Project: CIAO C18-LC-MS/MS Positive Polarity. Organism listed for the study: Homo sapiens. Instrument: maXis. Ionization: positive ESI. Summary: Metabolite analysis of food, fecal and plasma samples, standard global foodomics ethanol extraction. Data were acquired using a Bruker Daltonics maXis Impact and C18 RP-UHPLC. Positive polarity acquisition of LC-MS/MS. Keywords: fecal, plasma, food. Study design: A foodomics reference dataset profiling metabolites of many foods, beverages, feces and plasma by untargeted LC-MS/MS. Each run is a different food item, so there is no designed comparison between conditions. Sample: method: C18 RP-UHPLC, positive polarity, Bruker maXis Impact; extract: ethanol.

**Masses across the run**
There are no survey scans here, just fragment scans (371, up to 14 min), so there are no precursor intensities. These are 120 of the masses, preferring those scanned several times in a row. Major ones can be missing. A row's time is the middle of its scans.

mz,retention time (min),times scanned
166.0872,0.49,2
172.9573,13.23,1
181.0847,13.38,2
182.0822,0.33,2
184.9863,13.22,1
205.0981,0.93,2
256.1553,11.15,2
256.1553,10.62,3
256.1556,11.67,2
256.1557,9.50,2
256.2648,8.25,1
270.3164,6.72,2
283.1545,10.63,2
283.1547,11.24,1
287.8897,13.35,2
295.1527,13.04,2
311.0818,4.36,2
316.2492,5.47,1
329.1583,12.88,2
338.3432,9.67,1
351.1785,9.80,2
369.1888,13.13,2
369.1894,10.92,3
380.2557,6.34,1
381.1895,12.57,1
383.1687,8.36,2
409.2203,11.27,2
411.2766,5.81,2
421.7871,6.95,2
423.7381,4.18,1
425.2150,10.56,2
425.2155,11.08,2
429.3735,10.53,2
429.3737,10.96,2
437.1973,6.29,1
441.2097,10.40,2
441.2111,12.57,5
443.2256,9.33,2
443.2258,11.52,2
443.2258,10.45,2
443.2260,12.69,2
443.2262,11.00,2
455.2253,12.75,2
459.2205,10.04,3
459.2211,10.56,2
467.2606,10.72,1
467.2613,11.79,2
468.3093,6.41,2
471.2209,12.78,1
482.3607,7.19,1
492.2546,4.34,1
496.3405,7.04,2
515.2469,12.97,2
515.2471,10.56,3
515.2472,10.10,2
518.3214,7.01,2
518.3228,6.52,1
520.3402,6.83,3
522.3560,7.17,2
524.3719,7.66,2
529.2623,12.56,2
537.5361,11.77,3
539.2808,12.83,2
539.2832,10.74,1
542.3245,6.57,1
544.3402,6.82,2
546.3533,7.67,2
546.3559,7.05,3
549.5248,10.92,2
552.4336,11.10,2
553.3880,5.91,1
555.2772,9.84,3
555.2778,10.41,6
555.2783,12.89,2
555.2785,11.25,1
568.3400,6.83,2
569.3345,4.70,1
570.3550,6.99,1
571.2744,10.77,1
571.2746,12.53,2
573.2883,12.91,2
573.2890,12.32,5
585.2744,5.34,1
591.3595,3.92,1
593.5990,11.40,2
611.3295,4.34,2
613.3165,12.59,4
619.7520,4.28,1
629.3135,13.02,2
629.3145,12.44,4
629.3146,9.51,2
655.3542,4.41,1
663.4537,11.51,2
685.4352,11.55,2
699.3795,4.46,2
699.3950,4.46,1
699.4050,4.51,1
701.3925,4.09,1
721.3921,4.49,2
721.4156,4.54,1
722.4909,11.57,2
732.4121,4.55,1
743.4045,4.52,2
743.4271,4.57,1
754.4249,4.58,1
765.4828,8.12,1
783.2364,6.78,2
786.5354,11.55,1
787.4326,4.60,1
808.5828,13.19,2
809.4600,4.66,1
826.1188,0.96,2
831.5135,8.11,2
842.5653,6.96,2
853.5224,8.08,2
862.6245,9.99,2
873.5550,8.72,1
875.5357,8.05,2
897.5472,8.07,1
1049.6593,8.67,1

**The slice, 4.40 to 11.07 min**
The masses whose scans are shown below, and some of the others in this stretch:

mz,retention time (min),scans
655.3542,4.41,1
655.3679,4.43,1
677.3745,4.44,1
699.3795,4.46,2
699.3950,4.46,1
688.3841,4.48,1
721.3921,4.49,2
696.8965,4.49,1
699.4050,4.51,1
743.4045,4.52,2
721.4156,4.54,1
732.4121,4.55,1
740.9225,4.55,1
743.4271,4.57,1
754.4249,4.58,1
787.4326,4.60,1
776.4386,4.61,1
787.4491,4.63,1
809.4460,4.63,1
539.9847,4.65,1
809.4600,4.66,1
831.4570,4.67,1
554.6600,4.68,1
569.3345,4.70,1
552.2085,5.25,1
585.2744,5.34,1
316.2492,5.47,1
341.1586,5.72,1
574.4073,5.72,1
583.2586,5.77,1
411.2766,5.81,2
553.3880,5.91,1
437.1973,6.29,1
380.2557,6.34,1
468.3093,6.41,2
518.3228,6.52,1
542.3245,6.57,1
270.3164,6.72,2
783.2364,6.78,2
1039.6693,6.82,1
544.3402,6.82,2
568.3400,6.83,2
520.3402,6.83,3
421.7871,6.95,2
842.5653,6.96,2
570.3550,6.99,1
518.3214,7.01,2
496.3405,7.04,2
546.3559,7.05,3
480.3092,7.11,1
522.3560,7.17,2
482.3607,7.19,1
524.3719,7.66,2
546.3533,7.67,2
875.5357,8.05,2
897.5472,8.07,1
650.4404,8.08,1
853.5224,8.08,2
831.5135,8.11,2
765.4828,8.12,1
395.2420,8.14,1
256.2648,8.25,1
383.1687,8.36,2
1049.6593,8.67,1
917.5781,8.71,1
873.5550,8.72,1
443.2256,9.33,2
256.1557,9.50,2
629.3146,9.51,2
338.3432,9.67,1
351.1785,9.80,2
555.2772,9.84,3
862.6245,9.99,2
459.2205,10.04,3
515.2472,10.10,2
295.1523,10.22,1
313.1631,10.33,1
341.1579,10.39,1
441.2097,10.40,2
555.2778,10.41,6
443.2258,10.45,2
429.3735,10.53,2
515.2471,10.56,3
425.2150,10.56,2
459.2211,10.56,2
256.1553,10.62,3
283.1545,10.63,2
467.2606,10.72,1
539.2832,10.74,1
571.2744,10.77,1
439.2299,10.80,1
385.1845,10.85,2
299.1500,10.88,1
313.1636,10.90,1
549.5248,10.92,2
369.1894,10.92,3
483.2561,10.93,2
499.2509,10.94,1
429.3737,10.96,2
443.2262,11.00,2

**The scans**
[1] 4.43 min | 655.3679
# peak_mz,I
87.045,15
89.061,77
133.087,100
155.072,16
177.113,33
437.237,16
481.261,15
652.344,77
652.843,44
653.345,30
Fragments with one fitting formula: 89.061 C4H9O2+, 87.045 C4H7O2+. Often a marker: 89.061 (polyethylene glycol unit); isomers are possible. No formula scored well. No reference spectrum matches.

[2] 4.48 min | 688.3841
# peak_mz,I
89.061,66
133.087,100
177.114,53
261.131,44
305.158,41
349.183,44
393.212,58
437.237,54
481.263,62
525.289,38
Fragments with one fitting formula: 89.061 C4H9O2+. Often a marker: 89.061 (polyethylene glycol unit); isomers are possible. No formula scored well. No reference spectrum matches.

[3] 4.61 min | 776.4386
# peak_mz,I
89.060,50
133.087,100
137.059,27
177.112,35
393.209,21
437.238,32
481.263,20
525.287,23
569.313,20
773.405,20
Fragments with one fitting formula: 89.060 C4H9O2+. Often a marker: 89.060 (polyethylene glycol unit); isomers are possible. No formula scored well. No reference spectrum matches.

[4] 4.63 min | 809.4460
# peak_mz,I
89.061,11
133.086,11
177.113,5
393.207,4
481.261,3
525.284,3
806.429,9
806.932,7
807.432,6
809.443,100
Fragments with one fitting formula: 89.061 C4H9O2+. Often a marker: 89.061 (polyethylene glycol unit); isomers are possible. No formula scored well. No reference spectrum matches.

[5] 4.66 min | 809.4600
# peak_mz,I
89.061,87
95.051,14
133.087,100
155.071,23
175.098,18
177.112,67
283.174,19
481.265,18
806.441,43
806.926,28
Fragments with one fitting formula: 95.051 C6H7O+, 89.061 C4H9O2+. Often a marker: 89.061 (polyethylene glycol unit); isomers are possible. No formula scored well. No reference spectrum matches.

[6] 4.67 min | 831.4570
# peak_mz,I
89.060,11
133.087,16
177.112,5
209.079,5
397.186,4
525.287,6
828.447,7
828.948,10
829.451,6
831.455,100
Fragments with one fitting formula: 89.060 C4H9O2+. Often a marker: 89.060 (polyethylene glycol unit); isomers are possible. No formula scored well. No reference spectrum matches.

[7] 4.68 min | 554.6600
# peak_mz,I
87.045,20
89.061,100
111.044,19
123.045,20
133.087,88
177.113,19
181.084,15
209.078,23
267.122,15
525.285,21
Fragments with one fitting formula: 89.061 C4H9O2+, 87.045 C4H7O2+. Often a marker: 89.061 (polyethylene glycol unit); isomers are possible. No formula scored well. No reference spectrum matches.

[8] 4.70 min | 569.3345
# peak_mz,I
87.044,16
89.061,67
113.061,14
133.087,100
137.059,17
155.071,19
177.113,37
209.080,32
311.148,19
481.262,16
Ion formula probably C30H49O10+. This scan alone may not settle the call. (p = 0.78).
Peak assignments: m/z 87.044 C4H7O2+; m/z 89.061 C4H9O2+; m/z 113.061 C6H9O2+; m/z 133.087 C6H13O3+; m/z 155.071 C8H11O3+; m/z 177.113 C8H17O4+; m/z 311.148 C23H19O+; m/z 481.262 C29H37O6+

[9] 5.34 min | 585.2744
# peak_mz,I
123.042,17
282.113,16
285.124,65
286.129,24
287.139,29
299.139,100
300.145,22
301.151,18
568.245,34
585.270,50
Ion formula probably C33H37N4O6+. (p = 0.69).
Ranked candidates for C33H36N4O6 [M+H]+: C=CC1=C(C)C(=O)NC1=Cc1[nH]c(Cc2[nH]c(C=C3N=C4OCCC4=C3C)c(C)c2CCC(=O)O)c(CCC(=O)O)c1C (0.14); C=C=c1c(C)c(O)[nH]c1=Cc1[nH]c(Cc2[nH]c(C=c3[nH]c(O)c(C)c3=C=C)c(C)c2CCC(=O)O)c(CCC(=O)O)c1C (0.13); Lumirubin, C=CC1=C(C)C(=Cc2[nH]c(CC3=C(CCC(=O)O)C4(C)CC=C5C(=CC4=N3)NC(=O)C5C)c(CCC(=O)O)c2C)NC1=O (0.11); CC=C1C(=Cc2[nH]c(C=c3[nH]c4c(c3CCC(=O)O)CCC3=C(CC)C(=O)N=C3C=4)c(CCC(=O)O)c2C)NC(=O)C1C (0.04); not listed (0.58)
Peak assignments: m/z 287.139 C11H19N4O5+; m/z 301.151 C12H21N4O5+; m/z 568.245 C33H34N3O6+ (NH3 lost); m/z 585.270 precursor

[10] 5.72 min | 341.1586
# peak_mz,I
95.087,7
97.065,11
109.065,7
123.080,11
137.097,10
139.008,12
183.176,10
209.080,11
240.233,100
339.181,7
Ion formula probably C15H26NaO7+. The call may need more than this one scan. Much of the strong signal is not assigned to this ion.

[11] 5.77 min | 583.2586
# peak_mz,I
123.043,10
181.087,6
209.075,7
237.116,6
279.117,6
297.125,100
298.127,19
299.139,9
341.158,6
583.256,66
Ion formula probably C33H35N4O6+. (p = 0.52).
Peak assignments: m/z 181.087 C10H13O3+; m/z 297.125 C17H17N2O3+; m/z 341.158 C24H21O2+; m/z 583.256 precursor

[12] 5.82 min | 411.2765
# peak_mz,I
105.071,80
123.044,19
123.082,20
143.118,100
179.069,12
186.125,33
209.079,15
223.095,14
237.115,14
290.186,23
[M+H]+ of C24H34N4O2, probably CC(NC(=O)NCCCCCCNC(=O)NC(C)c1ccccc1)c1ccccc1. (p = 0.75).
Ranked candidates for C24H34N4O2 [M+H]+: CC(NC(=O)NCCCCCCNC(=O)NC(C)c1ccccc1)c1ccccc1 (0.75); not listed (0.25)
Peak assignments: m/z 105.071 C8H9+ (*C(C)c1ccccc1); m/z 143.118 C7H15N2O+; m/z 186.125 C8H16N3O2+; m/z 290.186 C16H24N3O2+ (*C(=O)NCCCCCCNC(=O)NC(C)c1ccccc1)

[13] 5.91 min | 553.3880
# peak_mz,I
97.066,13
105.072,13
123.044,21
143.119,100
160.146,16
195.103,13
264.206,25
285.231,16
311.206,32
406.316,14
Fragments with one fitting formula: 160.146 C7H18N3O+, 105.072 C8H9+, 97.066 C6H9O+. No formula scored well. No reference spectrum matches.

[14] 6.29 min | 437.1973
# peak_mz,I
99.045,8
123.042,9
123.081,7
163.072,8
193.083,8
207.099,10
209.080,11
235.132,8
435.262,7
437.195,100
Ion formula probably C24H30NaO6+. This scan alone may not settle the call. (p = 0.70).
Peak assignments: m/z 99.045 C5H7O2+; m/z 207.099 C10H16NaO3+; m/z 235.132 C12H20NaO3+; m/z 437.195 precursor

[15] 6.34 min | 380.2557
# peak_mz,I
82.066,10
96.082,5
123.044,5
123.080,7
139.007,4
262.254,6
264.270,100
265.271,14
The ion is C18H39NO5P+. This scan alone may not settle the call. Much of the strong signal is not assigned to this ion.

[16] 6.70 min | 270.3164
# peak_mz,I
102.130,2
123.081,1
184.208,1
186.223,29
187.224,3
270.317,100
The ion is C18H40N+. This scan alone may not settle the call. (p = 0.97).
Peak assignments: m/z 102.130 C6H16N+; m/z 184.208 C12H26N+ (C6H14 lost); m/z 186.223 C12H28N+ (C6H12 lost); m/z 270.317 precursor

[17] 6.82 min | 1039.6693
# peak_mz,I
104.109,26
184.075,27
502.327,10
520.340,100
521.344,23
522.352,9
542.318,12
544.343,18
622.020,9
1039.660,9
The ion is C52H101N2O14P2+. Another ion of the same compound would help confirm this. Much of the strong signal is not assigned to this ion.

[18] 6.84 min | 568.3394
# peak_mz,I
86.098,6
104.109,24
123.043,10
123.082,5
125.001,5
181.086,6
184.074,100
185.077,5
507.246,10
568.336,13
Probably LPC 22:6, C30H50NO7P, as [M+H]+. (p = 0.72).
Peak assignments: m/z 86.098 C5H12N+; m/z 104.109 C5H14NO+; m/z 125.001 C2H6O4P+; m/z 184.074 C5H15NO4P+

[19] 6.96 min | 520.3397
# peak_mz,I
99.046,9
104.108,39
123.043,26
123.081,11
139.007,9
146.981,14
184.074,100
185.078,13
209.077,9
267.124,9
Tentatively the lipid LPC 18:2 (C26H50NO7P, [M+H]+). (p = 0.52).
Peak assignments: m/z 99.046 C5H7O2+; m/z 104.108 C5H14NO+; m/z 184.074 C5H15NO4P+

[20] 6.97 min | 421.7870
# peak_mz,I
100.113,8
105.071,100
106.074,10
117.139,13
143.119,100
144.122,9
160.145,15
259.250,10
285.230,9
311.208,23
Fragments with one fitting formula: 160.145 C7H18N3O+, 117.139 C6H17N2+, 105.071 C8H9+, 100.113 C6H14N+. No formula scored well. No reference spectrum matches.

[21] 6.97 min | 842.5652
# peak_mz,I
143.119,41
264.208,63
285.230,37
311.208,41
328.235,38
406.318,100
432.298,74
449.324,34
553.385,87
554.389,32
No formula scored well. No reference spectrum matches.

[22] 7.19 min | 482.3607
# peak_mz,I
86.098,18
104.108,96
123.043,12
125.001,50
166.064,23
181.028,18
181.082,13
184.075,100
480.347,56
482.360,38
Probably LPC O-16:0, C24H52NO6P, as [M+H]+. (p = 0.72).
Peak assignments: m/z 86.098 C5H12N+; m/z 104.108 C5H14NO+; m/z 125.001 C2H6O4P+; m/z 166.064 C5H13NO3P+; m/z 181.028 C5H10O5P+; m/z 184.075 C5H15NO4P+; m/z 482.360 precursor

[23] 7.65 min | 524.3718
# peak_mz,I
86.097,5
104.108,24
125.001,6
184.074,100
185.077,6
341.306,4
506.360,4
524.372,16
Lipid: LPC 18:0 (C26H54NO7P, [M+H]+).
Peak assignments: m/z 86.097 C5H12N+; m/z 104.108 C5H14NO+; m/z 125.001 C2H6O4P+; m/z 184.074 C5H15NO4P+; m/z 341.306 C21H41O3+; m/z 524.372 precursor

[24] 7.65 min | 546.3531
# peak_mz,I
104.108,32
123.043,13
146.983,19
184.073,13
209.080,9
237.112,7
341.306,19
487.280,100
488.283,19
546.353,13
Appears at about the same time as scan 23, and together they fit one molecule, C26H54NO7P, as [M+H]+ there and [M+Na]+ here. Tentatively the lipid LPC 18:0 (C26H54NO7P, [M+Na]+). (p = 0.50).
Peak assignments: m/z 104.108 C5H14NO+; m/z 146.983 C2H5NaO4P+; m/z 341.306 C21H41O3+; m/z 487.280 C23H45NaO7P+ (C3H9N lost); m/z 546.353 precursor

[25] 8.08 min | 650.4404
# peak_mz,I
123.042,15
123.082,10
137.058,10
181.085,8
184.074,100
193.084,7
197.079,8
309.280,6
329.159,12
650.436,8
Probably PC 25:1;O, C33H64NO9P, as [M+H]+. This scan alone may not settle the call. (p = 0.71).
Peak assignments: m/z 184.074 C5H15NO4P+; m/z 309.280 C20H37O2+

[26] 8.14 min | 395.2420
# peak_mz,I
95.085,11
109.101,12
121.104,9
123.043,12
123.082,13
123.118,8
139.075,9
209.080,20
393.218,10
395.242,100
Ion formula probably C20H36NaO6+. This scan alone may not settle the call. (p = 0.71).
Peak assignments: m/z 95.085 C7H11+; m/z 109.101 C8H13+; m/z 121.104 C9H13+; m/z 123.118 C9H15+; m/z 139.075 C6H12NaO2+; m/z 395.242 precursor

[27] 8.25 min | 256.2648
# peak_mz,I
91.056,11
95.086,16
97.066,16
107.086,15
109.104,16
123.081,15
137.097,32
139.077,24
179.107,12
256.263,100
The ion is C16H34NO+. This scan alone may not settle the call.

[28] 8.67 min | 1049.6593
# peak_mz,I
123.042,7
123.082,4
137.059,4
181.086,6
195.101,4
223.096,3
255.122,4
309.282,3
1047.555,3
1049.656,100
No formula scored well. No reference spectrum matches.

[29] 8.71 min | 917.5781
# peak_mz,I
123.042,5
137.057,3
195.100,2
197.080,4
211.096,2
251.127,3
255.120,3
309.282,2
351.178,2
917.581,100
No formula scored well. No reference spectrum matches.

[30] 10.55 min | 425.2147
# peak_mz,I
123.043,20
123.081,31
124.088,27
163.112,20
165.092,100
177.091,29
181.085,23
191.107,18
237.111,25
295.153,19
C20H34NaO8+; most likely C20H34O8 as [M+Na]+. No structure assigned. This scan alone may not settle the call. (p = 0.83).
Peak assignments: m/z 163.112 C11H15O+; m/z 165.092 C10H13O2+; m/z 181.085 C8H14NaO3+; m/z 295.153 C14H24NaO5+

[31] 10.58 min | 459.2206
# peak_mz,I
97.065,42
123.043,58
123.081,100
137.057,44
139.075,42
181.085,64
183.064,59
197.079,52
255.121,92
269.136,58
No formula scored well. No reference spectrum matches.

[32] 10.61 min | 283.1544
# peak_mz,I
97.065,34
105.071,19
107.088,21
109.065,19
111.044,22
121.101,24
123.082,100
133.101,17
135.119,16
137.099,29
[M+H]+ of C15H22O5, probably artemisinin, CC1CCC2C(C)C(=O)OC3OC4(C)CCC1C32OO4. (p = 0.71).
Ranked candidates for C15H22O5 [M+H]+: artemisinin, CC1CCC2C(C)C(=O)OC3OC4(C)CCC1C32OO4 (0.71); CC1CCC2CC(=O)OC3(C)OC4(C)CCC1C23OO4 (0.05); CC1CCC23OOC(C)(O2)C2OC3(C1)C(C)C(=O)C2C (0.04); CC1COC2OC3(C)CCC4C(C)C(=O)CC1C24OO3 (0.03); not listed (0.17)
Peak assignments: m/z 97.065 C6H9O+; m/z 105.071 C8H9+; m/z 107.088 C8H11+; m/z 109.065 C7H9O+; m/z 111.044 C6H7O2+; m/z 121.101 C9H13+; m/z 133.101 C10H13+; m/z 135.119 C10H15+

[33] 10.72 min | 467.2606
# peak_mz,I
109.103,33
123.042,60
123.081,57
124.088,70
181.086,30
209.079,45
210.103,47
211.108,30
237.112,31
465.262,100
Fragments with one fitting formula: 109.103 C8H13+. No formula scored well. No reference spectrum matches.

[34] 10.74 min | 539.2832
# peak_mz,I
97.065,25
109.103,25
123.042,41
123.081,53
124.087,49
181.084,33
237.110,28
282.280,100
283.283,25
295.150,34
Fragments with one fitting formula: 109.103 C8H13+. No formula scored well. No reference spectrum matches.

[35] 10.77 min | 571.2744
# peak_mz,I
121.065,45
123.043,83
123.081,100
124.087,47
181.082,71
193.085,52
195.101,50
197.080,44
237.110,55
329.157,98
No formula scored well. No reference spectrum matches.

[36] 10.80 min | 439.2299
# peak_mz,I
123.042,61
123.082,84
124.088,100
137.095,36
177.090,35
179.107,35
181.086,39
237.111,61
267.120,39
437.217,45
No formula scored well. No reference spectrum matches.

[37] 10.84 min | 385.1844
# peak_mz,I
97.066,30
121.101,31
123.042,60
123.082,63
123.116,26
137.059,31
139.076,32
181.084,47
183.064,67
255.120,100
No formula scored well. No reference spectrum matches.

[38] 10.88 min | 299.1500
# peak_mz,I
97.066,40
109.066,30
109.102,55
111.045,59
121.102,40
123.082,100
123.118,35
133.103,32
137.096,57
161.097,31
Ion formula probably C15H23O6+. (p = 0.75).
Peak assignments: m/z 97.066 C6H9O+; m/z 109.066 C7H9O+; m/z 109.102 C8H13+; m/z 111.045 C6H7O2+; m/z 121.102 C9H13+; m/z 123.118 C9H15+; m/z 133.103 C10H13+; m/z 137.096 C9H13O+; m/z 161.097 C11H13O+

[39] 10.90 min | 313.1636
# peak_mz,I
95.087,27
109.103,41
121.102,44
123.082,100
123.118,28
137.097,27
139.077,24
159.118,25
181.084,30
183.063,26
Fragments with one fitting formula: 159.118 C12H15+, 123.118 C9H15+, 109.103 C8H13+, 95.087 C7H11+. No formula scored well. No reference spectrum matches. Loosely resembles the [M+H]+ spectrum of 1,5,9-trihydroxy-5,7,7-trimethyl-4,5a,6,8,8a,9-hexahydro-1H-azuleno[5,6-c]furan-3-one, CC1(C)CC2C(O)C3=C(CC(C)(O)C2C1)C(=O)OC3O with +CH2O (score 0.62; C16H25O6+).

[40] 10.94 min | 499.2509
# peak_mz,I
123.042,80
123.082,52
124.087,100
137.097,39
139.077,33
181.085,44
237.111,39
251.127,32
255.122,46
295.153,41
Ion formula probably C23H40NaO10+. (p = 0.56).
Peak assignments: m/z 137.097 C9H13O+; m/z 139.077 C8H11O2+; m/z 181.085 C8H14NaO3+; m/z 251.127 C12H20NaO4+; m/z 295.153 C14H24NaO5+

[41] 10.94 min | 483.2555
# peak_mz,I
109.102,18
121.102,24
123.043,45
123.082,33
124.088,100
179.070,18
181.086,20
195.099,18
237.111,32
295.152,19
Fragments with one fitting formula: 121.102 C9H13+, 109.102 C8H13+. No formula scored well. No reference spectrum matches.

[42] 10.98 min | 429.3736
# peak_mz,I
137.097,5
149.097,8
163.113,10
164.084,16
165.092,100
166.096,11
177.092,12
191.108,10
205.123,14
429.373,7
C29H49O2+; most likely C29H48O2 as [M+H]+. No structure assigned. (p = 0.74).
Peak assignments: m/z 137.097 C9H13O+; m/z 149.097 C10H13O+; m/z 163.113 C11H15O+; m/z 165.092 C10H13O2+; m/z 177.092 C11H13O2+; m/z 191.108 C12H15O2+; m/z 205.123 C13H17O2+; m/z 429.373 precursor

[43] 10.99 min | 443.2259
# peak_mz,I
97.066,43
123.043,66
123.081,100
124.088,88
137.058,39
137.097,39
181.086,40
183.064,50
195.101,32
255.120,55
Ion formula probably C20H36NaO9+. This scan alone may not settle the call. (p = 0.69).
Peak assignments: m/z 97.066 C6H9O+; m/z 137.097 C9H13O+; m/z 183.064 C7H12NaO4+

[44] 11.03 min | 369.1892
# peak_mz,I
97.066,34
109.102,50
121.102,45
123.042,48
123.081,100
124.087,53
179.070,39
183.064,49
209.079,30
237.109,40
Ion formula probably C17H30NaO7+. Another ion of the same compound would help confirm this. (p = 0.65).
Peak assignments: m/z 97.066 C6H9O+; m/z 109.102 C8H13+; m/z 121.102 C9H13+; m/z 183.064 C7H12NaO4+

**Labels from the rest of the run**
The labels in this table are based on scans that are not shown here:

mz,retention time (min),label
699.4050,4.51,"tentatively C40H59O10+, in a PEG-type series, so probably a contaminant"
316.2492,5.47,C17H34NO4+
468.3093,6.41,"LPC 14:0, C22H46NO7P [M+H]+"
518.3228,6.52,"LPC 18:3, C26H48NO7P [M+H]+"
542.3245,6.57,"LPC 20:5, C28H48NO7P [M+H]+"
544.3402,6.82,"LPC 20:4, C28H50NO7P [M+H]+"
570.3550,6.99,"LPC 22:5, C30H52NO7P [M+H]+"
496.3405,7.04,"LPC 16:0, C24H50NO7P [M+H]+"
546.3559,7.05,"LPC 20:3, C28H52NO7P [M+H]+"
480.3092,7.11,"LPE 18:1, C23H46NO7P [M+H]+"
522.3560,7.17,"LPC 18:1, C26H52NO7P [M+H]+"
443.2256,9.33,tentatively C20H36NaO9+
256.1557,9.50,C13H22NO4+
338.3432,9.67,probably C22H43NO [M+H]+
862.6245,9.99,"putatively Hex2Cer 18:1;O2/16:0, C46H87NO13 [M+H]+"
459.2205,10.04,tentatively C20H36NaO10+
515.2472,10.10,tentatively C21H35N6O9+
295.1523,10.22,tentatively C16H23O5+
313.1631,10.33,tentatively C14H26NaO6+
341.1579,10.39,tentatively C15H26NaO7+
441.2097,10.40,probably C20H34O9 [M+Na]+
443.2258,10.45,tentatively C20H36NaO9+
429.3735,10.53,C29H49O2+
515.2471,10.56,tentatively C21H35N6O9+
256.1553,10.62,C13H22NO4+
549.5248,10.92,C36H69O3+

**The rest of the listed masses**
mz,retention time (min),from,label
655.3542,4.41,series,"likely an ethoxylated polymer, in a series 44.026 Da apart in neutral mass"
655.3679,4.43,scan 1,not assigned
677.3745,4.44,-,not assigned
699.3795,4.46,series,"likely an ethoxylated polymer, in a series 44.026 Da apart in neutral mass"
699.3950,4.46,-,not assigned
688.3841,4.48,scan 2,not assigned
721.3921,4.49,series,"likely an ethoxylated polymer, in a series 44.026 Da apart in neutral mass"
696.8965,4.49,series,"likely an ethoxylated polymer, in a series 44.026 Da apart in neutral mass"
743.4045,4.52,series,"likely an ethoxylated polymer, in a series 44.026 Da apart in neutral mass"
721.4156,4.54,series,"likely an ethoxylated polymer, in a series 44.026 Da apart in neutral mass"
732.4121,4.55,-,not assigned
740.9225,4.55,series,"likely an ethoxylated polymer, in a series 44.026 Da apart in neutral mass"
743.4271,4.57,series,"likely an ethoxylated polymer, in a series 44.026 Da apart in neutral mass"
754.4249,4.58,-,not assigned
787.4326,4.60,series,"likely an ethoxylated polymer, in a series 44.026 Da apart in neutral mass"
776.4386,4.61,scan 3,not assigned
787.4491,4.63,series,"likely an ethoxylated polymer, in a series 44.026 Da apart in neutral mass"
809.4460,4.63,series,"likely an ethoxylated polymer, in a series 44.026 Da apart in neutral mass"
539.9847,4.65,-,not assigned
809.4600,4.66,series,"likely an ethoxylated polymer, in a series 44.026 Da apart in neutral mass"
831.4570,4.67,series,"likely an ethoxylated polymer, in a series 44.026 Da apart in neutral mass"
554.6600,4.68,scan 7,not assigned
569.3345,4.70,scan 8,tentatively C30H49O10+
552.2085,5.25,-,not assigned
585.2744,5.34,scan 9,tentatively C33H37N4O6+
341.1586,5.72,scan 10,tentatively C15H26NaO7+ (the spectrum may be mixed)
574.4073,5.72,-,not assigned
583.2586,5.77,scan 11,tentatively C33H35N4O6+
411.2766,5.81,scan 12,"likely CC(NC(=O)NCCCCCCNC(=O)NC(C)c1ccccc1)c1ccccc1, C24H34N4O2 [M+H]+"
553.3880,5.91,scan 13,not assigned
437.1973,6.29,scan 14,tentatively C24H30NaO6+
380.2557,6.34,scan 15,probably C18H39NO5P+ (the spectrum may be mixed)
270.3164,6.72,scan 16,probably C18H40N+
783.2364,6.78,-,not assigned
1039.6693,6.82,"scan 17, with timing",probably [2M+H]+ of the molecule that gives 520.3402 (tentatively LPC 18:2)
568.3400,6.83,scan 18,"likely LPC 22:6, C30H50NO7P [M+H]+"
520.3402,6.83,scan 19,"tentatively LPC 18:2, C26H50NO7P [M+H]+"
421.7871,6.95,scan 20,not assigned
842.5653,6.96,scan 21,not assigned
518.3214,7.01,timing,probably [M+Na]+ of the molecule that gives 496.3405 (LPC 16:0)
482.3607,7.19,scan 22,"likely LPC O-16:0, C24H52NO6P [M+H]+"
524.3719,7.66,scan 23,"LPC 18:0, C26H54NO7P [M+H]+"
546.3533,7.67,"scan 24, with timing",probably [M+Na]+ of the molecule that gives 524.3719 (LPC 18:0)
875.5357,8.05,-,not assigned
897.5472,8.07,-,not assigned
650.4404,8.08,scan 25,"likely PC 25:1;O, C33H64NO9P [M+H]+"
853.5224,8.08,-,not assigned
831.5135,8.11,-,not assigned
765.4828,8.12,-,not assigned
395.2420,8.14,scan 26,tentatively C20H36NaO6+
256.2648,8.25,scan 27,probably C16H34NO+
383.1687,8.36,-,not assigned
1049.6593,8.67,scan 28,not assigned
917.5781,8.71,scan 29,not assigned
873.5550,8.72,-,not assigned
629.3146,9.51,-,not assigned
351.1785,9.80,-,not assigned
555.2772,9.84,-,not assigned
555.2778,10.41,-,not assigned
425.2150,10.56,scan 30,probably C20H34O8 [M+Na]+
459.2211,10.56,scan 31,not assigned
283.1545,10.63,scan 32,"likely artemisinin, C15H22O5 [M+H]+"
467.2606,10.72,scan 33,not assigned
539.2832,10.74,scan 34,not assigned
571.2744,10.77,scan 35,not assigned
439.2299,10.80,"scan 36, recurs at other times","not assigned (perhaps background, or a peak's tail)"
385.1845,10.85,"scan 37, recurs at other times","not assigned (perhaps background, or a peak's tail)"
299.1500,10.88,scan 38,tentatively C15H23O6+
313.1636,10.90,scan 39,not assigned
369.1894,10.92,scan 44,tentatively C17H30NaO7+
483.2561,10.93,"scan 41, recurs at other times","not assigned (perhaps background, or a peak's tail)"
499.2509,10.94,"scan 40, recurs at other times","tentatively C23H40NaO10+ (perhaps background, or a peak's tail)"
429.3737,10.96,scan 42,probably C29H48O2 [M+H]+
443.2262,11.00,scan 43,tentatively C20H36NaO9+

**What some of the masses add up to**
- At 6.83 min, 2 masses probably come from one molecule, tentatively LPC 18:2 (C26H50NO7P): 520.3402 [M+H]+ and 1039.6693 [2M+H]+.
- At 7.04 min, 2 masses probably come from one molecule, LPC 16:0 (C24H50NO7P): 496.3405 [M+H]+ and 518.3214 [M+Na]+.
- At 7.66 min, 2 masses probably come from one molecule, LPC 18:0 (C26H54NO7P): 524.3719 [M+H]+ and 546.3533 [M+Na]+.